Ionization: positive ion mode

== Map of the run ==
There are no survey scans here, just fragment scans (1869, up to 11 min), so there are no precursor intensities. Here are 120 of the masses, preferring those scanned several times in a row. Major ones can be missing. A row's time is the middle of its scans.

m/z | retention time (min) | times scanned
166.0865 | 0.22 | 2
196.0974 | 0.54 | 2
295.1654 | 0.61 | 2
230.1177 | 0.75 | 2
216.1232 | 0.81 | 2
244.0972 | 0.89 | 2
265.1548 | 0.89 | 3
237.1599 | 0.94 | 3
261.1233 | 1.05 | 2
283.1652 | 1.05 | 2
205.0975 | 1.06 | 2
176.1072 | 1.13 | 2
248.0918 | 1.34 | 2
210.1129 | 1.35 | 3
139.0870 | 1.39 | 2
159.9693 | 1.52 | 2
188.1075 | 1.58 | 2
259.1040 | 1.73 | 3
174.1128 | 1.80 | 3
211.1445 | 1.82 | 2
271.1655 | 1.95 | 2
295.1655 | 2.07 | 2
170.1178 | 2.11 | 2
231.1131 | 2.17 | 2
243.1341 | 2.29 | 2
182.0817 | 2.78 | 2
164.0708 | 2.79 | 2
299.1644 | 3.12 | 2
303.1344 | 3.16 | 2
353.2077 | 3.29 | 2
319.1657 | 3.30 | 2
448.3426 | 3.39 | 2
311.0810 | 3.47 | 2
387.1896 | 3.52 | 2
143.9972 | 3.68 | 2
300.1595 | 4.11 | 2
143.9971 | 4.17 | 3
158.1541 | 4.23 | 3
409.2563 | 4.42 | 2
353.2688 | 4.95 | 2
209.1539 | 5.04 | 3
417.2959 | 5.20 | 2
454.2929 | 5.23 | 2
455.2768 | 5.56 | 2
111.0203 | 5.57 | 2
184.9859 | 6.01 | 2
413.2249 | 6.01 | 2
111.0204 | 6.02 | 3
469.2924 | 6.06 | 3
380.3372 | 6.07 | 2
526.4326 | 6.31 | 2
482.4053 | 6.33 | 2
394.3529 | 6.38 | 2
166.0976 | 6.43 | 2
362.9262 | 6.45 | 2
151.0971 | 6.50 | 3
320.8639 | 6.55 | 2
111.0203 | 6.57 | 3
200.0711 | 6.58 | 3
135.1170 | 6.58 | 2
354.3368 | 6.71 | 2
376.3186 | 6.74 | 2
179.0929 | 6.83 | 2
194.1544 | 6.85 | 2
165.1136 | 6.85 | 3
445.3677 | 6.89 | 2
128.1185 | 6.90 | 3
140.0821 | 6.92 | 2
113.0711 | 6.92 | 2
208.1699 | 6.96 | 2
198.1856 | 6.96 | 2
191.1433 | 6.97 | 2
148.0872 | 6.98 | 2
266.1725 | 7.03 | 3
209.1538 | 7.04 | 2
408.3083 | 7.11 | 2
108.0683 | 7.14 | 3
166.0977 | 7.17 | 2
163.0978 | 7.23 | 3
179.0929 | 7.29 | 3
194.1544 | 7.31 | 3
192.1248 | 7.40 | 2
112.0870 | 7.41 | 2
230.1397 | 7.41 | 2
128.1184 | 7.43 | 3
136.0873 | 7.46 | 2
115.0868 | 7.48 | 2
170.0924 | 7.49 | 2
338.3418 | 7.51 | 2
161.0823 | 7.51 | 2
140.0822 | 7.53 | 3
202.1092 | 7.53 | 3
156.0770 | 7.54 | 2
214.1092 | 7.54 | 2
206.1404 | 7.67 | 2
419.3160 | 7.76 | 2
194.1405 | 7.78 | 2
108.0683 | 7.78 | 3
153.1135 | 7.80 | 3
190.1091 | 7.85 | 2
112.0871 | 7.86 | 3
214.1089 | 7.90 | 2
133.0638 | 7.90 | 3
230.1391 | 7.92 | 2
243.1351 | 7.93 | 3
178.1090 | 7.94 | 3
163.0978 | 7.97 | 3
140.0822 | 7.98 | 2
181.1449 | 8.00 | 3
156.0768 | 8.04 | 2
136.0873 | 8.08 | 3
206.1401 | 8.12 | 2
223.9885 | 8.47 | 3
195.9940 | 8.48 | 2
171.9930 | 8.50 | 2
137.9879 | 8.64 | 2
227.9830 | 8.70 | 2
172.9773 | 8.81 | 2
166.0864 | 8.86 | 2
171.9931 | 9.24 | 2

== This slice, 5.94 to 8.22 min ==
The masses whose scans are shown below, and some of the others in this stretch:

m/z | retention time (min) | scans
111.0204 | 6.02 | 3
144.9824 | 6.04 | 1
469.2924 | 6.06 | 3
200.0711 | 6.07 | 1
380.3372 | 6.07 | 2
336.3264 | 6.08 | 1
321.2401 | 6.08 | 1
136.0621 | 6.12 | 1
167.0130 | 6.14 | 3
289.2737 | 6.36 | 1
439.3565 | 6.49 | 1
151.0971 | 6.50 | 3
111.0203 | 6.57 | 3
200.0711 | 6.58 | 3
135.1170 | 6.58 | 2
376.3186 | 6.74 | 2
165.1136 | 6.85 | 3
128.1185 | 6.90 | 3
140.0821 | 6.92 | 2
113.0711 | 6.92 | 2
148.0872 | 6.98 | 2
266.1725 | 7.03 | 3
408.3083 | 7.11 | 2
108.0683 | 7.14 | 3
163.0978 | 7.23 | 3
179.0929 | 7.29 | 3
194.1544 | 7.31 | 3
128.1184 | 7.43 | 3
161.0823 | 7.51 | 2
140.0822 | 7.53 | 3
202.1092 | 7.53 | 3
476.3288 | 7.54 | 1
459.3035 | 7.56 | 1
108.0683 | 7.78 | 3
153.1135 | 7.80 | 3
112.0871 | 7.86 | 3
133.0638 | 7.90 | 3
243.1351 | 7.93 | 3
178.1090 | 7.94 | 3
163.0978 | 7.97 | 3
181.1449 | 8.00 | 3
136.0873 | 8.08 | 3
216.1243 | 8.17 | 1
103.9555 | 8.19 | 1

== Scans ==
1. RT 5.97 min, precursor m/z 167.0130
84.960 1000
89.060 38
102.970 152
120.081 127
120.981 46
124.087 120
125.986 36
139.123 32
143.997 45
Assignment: Reads as calcium adduct ion (CaC5H7N2O2+).

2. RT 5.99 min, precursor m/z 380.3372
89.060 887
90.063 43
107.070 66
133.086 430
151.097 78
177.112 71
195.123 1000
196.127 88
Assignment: Tentatively 3,6,9,12-Tetraoxatetracosan-1-ol, CCCCCCCCCCCCOCCOCCOCCOCCO or a related isomer (C20H42O5, [M+NH4]+). Class: Organooxygen compounds.
Annotated peaks: m/z 107.070 C4H11O3+; m/z 151.097 C6H15O4+; m/z 195.123 C8H19O5+ (C12H27N lost)

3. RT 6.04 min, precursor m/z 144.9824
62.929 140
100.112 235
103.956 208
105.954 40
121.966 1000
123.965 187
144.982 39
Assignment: Likely inorganic or metal-containing ion.

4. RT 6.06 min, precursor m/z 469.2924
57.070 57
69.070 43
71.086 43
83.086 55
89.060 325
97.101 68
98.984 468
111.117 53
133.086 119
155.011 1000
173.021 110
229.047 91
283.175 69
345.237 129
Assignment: Probably LPG O-16:1, C22H45O8P, as [M+H]+.
Annotated peaks: m/z 57.070 C4H9+; m/z 69.070 C5H9+; m/z 71.086 C5H11+; m/z 83.086 C6H11+; m/z 89.060 C4H9O2+; m/z 97.101 C7H13+; m/z 98.984 H4O4P+; m/z 111.117 C8H15+; m/z 133.086 C6H13O3+; m/z 155.011 C3H8O5P+; m/z 173.021 C3H10O6P+; m/z 229.047 C6H14O7P+

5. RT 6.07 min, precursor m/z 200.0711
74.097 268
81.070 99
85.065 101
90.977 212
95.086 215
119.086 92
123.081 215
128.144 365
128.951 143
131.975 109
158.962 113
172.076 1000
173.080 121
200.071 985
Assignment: Best ion formula, uncertain: C12H10NO2+. This spectrum alone may not be enough to confirm it.

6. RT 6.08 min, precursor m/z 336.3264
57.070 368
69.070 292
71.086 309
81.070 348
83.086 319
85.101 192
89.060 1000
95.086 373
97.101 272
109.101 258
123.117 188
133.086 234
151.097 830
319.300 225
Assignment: Ion formula C22H42NO+; adduct and structure open. This scan alone may not settle the call.
Annotated peaks: m/z 57.070 C4H9+; m/z 69.070 C5H9+; m/z 71.086 C5H11+; m/z 81.070 C6H9+; m/z 83.086 C6H11+; m/z 85.101 C6H13+; m/z 95.086 C7H11+; m/z 97.101 C7H13+; m/z 109.101 C8H13+; m/z 123.117 C9H15+; m/z 319.300 C22H39O+ (NH3 lost)

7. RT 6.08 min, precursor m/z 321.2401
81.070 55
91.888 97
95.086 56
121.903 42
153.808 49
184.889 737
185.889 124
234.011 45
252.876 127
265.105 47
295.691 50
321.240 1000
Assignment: Best ion formula, uncertain: C18H34NaO3+. This scan alone may not settle the call.

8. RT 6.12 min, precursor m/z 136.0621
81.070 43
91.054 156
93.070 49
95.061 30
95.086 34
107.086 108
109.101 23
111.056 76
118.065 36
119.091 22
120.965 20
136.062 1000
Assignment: Best ion formula, uncertain: C5H6N5+. This spectrum alone may not be enough to confirm it.

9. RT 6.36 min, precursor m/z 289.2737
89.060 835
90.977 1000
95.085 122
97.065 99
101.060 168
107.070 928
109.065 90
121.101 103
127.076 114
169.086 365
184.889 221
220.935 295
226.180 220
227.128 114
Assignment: Likely formula C17H36O3 ([M+H]+, ion C17H37O3+).

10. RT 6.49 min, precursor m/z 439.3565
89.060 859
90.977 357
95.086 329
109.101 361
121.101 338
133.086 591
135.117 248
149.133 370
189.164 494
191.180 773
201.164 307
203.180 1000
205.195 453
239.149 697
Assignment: Ion formula C30H47O2+; adduct and structure open. Class: Prenol lipids.
Annotated peaks: m/z 95.086 C7H11+; m/z 109.101 C8H13+; m/z 121.101 C9H13+; m/z 135.117 C10H15+; m/z 149.133 C11H17+; m/z 189.164 C14H21+; m/z 191.180 C14H23+; m/z 201.164 C15H21+; m/z 203.180 C15H23+; m/z 205.195 C15H25+
Candidates, with the chance of each: Oleanolic acid, CC1(C)CCC2(C(=O)O)CCC3(C)C(=CCC4C5(C)CCC(O)C(C)(C)C5CCC43C)C2C1 as [M+H-H2O]+: 15%; CC1(C)CCC2(C(=O)O)CCC3(C)C(=CCC4C5(C)CC=CC(C)(C)C5CCC43C)C2C1 as [M+H]+: 8%; Ursolic acid (Malol), CC1CC(C(=O)O)C2CCC3(C)C(=CCC4C5(C)CCC(O)C(C)(C)C5CCC43C)C2C1C as [M+H-H2O]+: 6%; Betulinic Acid, C=C(C)C1CCC2(C(=O)O)CCC3(C)C(CCC4C5(C)CCC(O)C(C)(C)C5CCC43C)C12 as [M+H-H2O]+: 6%; CC1CCC2(C(=O)O)CCC3(C)C(=CCC4C5(C)CC=CC(C)(C)C5CCC43C)C2C1C as [M+H]+: 4%; something else: 61%

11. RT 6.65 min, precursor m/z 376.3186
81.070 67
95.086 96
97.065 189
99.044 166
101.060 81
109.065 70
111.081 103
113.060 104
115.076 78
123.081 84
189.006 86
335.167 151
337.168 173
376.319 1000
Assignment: Ion formula C22H43NNaO2+; adduct and structure open. Another ion of the same compound would help confirm this.
Annotated peaks: m/z 81.070 C6H9+; m/z 95.086 C7H11+; m/z 97.065 C6H9O+; m/z 99.044 C5H7O2+; m/z 101.060 C5H9O2+; m/z 109.065 C7H9O+; m/z 111.081 C7H11O+; m/z 113.060 C6H9O2+; m/z 115.076 C6H11O2+; m/z 123.081 C8H11O+; m/z 376.319 C22H43NNaO2+ (precursor)

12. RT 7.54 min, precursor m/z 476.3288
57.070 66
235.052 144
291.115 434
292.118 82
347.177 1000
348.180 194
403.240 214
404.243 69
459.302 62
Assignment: Tentatively bis(2,4-ditert-butylphenyl) hydrogen phosphite, CC(C)(C)c1ccc(OP(O)Oc2ccc(C(C)(C)C)cc2C(C)(C)C)c(C(C)(C)C)c1 (C28H43O3P, [M+NH4]+). Class: Benzene and substituted derivatives.
Annotated peaks: m/z 57.070 C4H9+; m/z 235.052 C12H12O3P+; m/z 291.115 C16H20O3P+ (C12H27N lost); m/z 347.177 C20H28O3P+ (C8H19N lost); m/z 403.240 C24H36O3P+ (C4H11N lost); m/z 459.302 C28H44O3P+ (NH3 lost)
Candidates for C28H43O3P [M+NH4]+, with the chance of each: bis(2,4-ditert-butylphenyl) hydrogen phosphite, CC(C)(C)c1ccc(OP(O)Oc2ccc(C(C)(C)C)cc2C(C)(C)C)c(C(C)(C)C)c1: 59%; something else: 41%

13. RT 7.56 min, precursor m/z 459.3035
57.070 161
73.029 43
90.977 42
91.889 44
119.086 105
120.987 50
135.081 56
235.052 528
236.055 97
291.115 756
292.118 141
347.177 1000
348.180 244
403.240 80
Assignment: Elutes with scan 12, and the two masses fit one molecule, C28H43O3P, as [M+NH4]+ there and [M+H]+ here. That would make the ion C28H44O3P+.
Annotated peaks: m/z 57.070 C4H9+; m/z 119.086 C9H11+; m/z 235.052 C12H12O3P+; m/z 291.115 C16H20O3P+ (C12H24 lost); m/z 347.177 C20H28O3P+ (C8H16 lost); m/z 403.240 C24H36O3P+ (C4H8 lost)
Candidates for C28H43O3P [M+H]+, with the chance of each: bis(2,4-ditert-butylphenyl) hydrogen phosphite, CC(C)(C)c1ccc(OP(O)Oc2ccc(C(C)(C)C)cc2C(C)(C)C)c(C(C)(C)C)c1: 49%; bis(3,5-ditert-butylphenyl) hydrogen phosphite, CC(C)(C)c1cc(OP(O)Oc2cc(C(C)(C)C)cc(C(C)(C)C)c2)cc(C(C)(C)C)c1: 3%; bis(3,4-ditert-butylphenyl) hydrogen phosphite, CC(C)(C)c1ccc(OP(O)Oc2ccc(C(C)(C)C)c(C(C)(C)C)c2)cc1C(C)(C)C: 3%; something else: 45%

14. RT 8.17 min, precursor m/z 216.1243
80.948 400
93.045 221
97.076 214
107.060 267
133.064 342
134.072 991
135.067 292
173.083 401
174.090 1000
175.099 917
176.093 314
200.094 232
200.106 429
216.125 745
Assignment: Best ion formula, uncertain: C11H14N5+. Another ion of the same compound would help confirm this.
Annotated peaks: m/z 93.045 C5H5N2+ (C6H9N3 lost); m/z 97.076 C5H9N2+ (C6H5N3 lost); m/z 107.060 C6H7N2+ (C5H7N3 lost); m/z 133.064 C7H7N3+•; m/z 134.072 C7H8N3+ (C4H6N2 lost); m/z 135.067 C6H7N4+ (C5H7N lost); m/z 173.083 C9H9N4+ (C2H5N lost); m/z 174.090 C9H10N4+•; m/z 175.099 C9H11N4+ (C2H3N lost); m/z 200.094 C10H10N5+ (CH4 lost); m/z 200.106 C11H12N4+•; m/z 216.125 C11H14N5+ (precursor)

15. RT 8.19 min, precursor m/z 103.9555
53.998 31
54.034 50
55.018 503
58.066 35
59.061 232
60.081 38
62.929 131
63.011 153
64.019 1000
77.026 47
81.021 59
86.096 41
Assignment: No confident match or formula.

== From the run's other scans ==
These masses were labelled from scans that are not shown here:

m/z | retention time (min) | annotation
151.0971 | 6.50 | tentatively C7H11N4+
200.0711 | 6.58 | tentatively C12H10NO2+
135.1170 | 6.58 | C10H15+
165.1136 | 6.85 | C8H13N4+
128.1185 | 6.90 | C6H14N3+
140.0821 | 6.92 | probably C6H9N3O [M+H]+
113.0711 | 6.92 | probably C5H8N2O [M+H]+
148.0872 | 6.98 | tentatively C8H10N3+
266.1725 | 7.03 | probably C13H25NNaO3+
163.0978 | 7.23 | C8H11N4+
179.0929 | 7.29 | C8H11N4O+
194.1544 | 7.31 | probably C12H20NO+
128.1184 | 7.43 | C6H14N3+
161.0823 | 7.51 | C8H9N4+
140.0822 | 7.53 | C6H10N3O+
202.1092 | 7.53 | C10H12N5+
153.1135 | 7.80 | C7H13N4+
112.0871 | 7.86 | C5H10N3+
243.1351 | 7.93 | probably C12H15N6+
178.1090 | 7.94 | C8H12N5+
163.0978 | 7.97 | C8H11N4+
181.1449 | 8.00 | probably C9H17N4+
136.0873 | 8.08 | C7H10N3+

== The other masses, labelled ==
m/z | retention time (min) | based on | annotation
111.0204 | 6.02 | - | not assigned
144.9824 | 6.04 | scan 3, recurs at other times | probably an inorganic or metal-containing ion (perhaps background, or a peak's tail)
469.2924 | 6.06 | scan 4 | likely LPG O-16:1, C22H45O8P [M+H]+
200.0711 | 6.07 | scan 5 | tentatively C12H10NO2+
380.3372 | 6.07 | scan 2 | tentatively 3,6,9,12-Tetraoxatetracosan-1-ol or an isomer, C20H42O5 [M+NH4]+, usually a lab contaminant
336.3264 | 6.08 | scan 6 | probably C22H42NO+
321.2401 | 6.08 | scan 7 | tentatively C18H34NaO3+
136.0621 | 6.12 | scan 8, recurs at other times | tentatively C5H6N5+ (perhaps background, or a peak's tail)
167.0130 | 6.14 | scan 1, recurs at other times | probably a calcium adduct ion (perhaps background, or a peak's tail)
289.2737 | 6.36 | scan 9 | probably C17H36O3 [M+H]+
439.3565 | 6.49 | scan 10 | C30H47O2+
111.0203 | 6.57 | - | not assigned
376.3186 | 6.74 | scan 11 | probably C22H43NNaO2+
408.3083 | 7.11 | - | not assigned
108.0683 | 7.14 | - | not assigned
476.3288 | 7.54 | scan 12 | tentatively bis(2,4-ditert-butylphenyl) hydrogen phosphite, C28H43O3P [M+NH4]+, usually a lab contaminant
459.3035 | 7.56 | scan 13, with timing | probably [M+H]+ of the molecule that gives 476.3288 (C28H43O3P), usually a lab contaminant
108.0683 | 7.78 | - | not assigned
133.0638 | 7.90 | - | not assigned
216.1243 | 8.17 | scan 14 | tentatively C11H14N5+
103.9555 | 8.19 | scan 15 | not assigned

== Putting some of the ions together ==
- At 7.54 min, 2 masses probably come from one molecule, tentatively bis(2,4-ditert-butylphenyl) hydrogen phosphite (C28H43O3P), usually a lab contaminant: 476.3288 [M+NH4]+ and 459.3035 [M+H]+.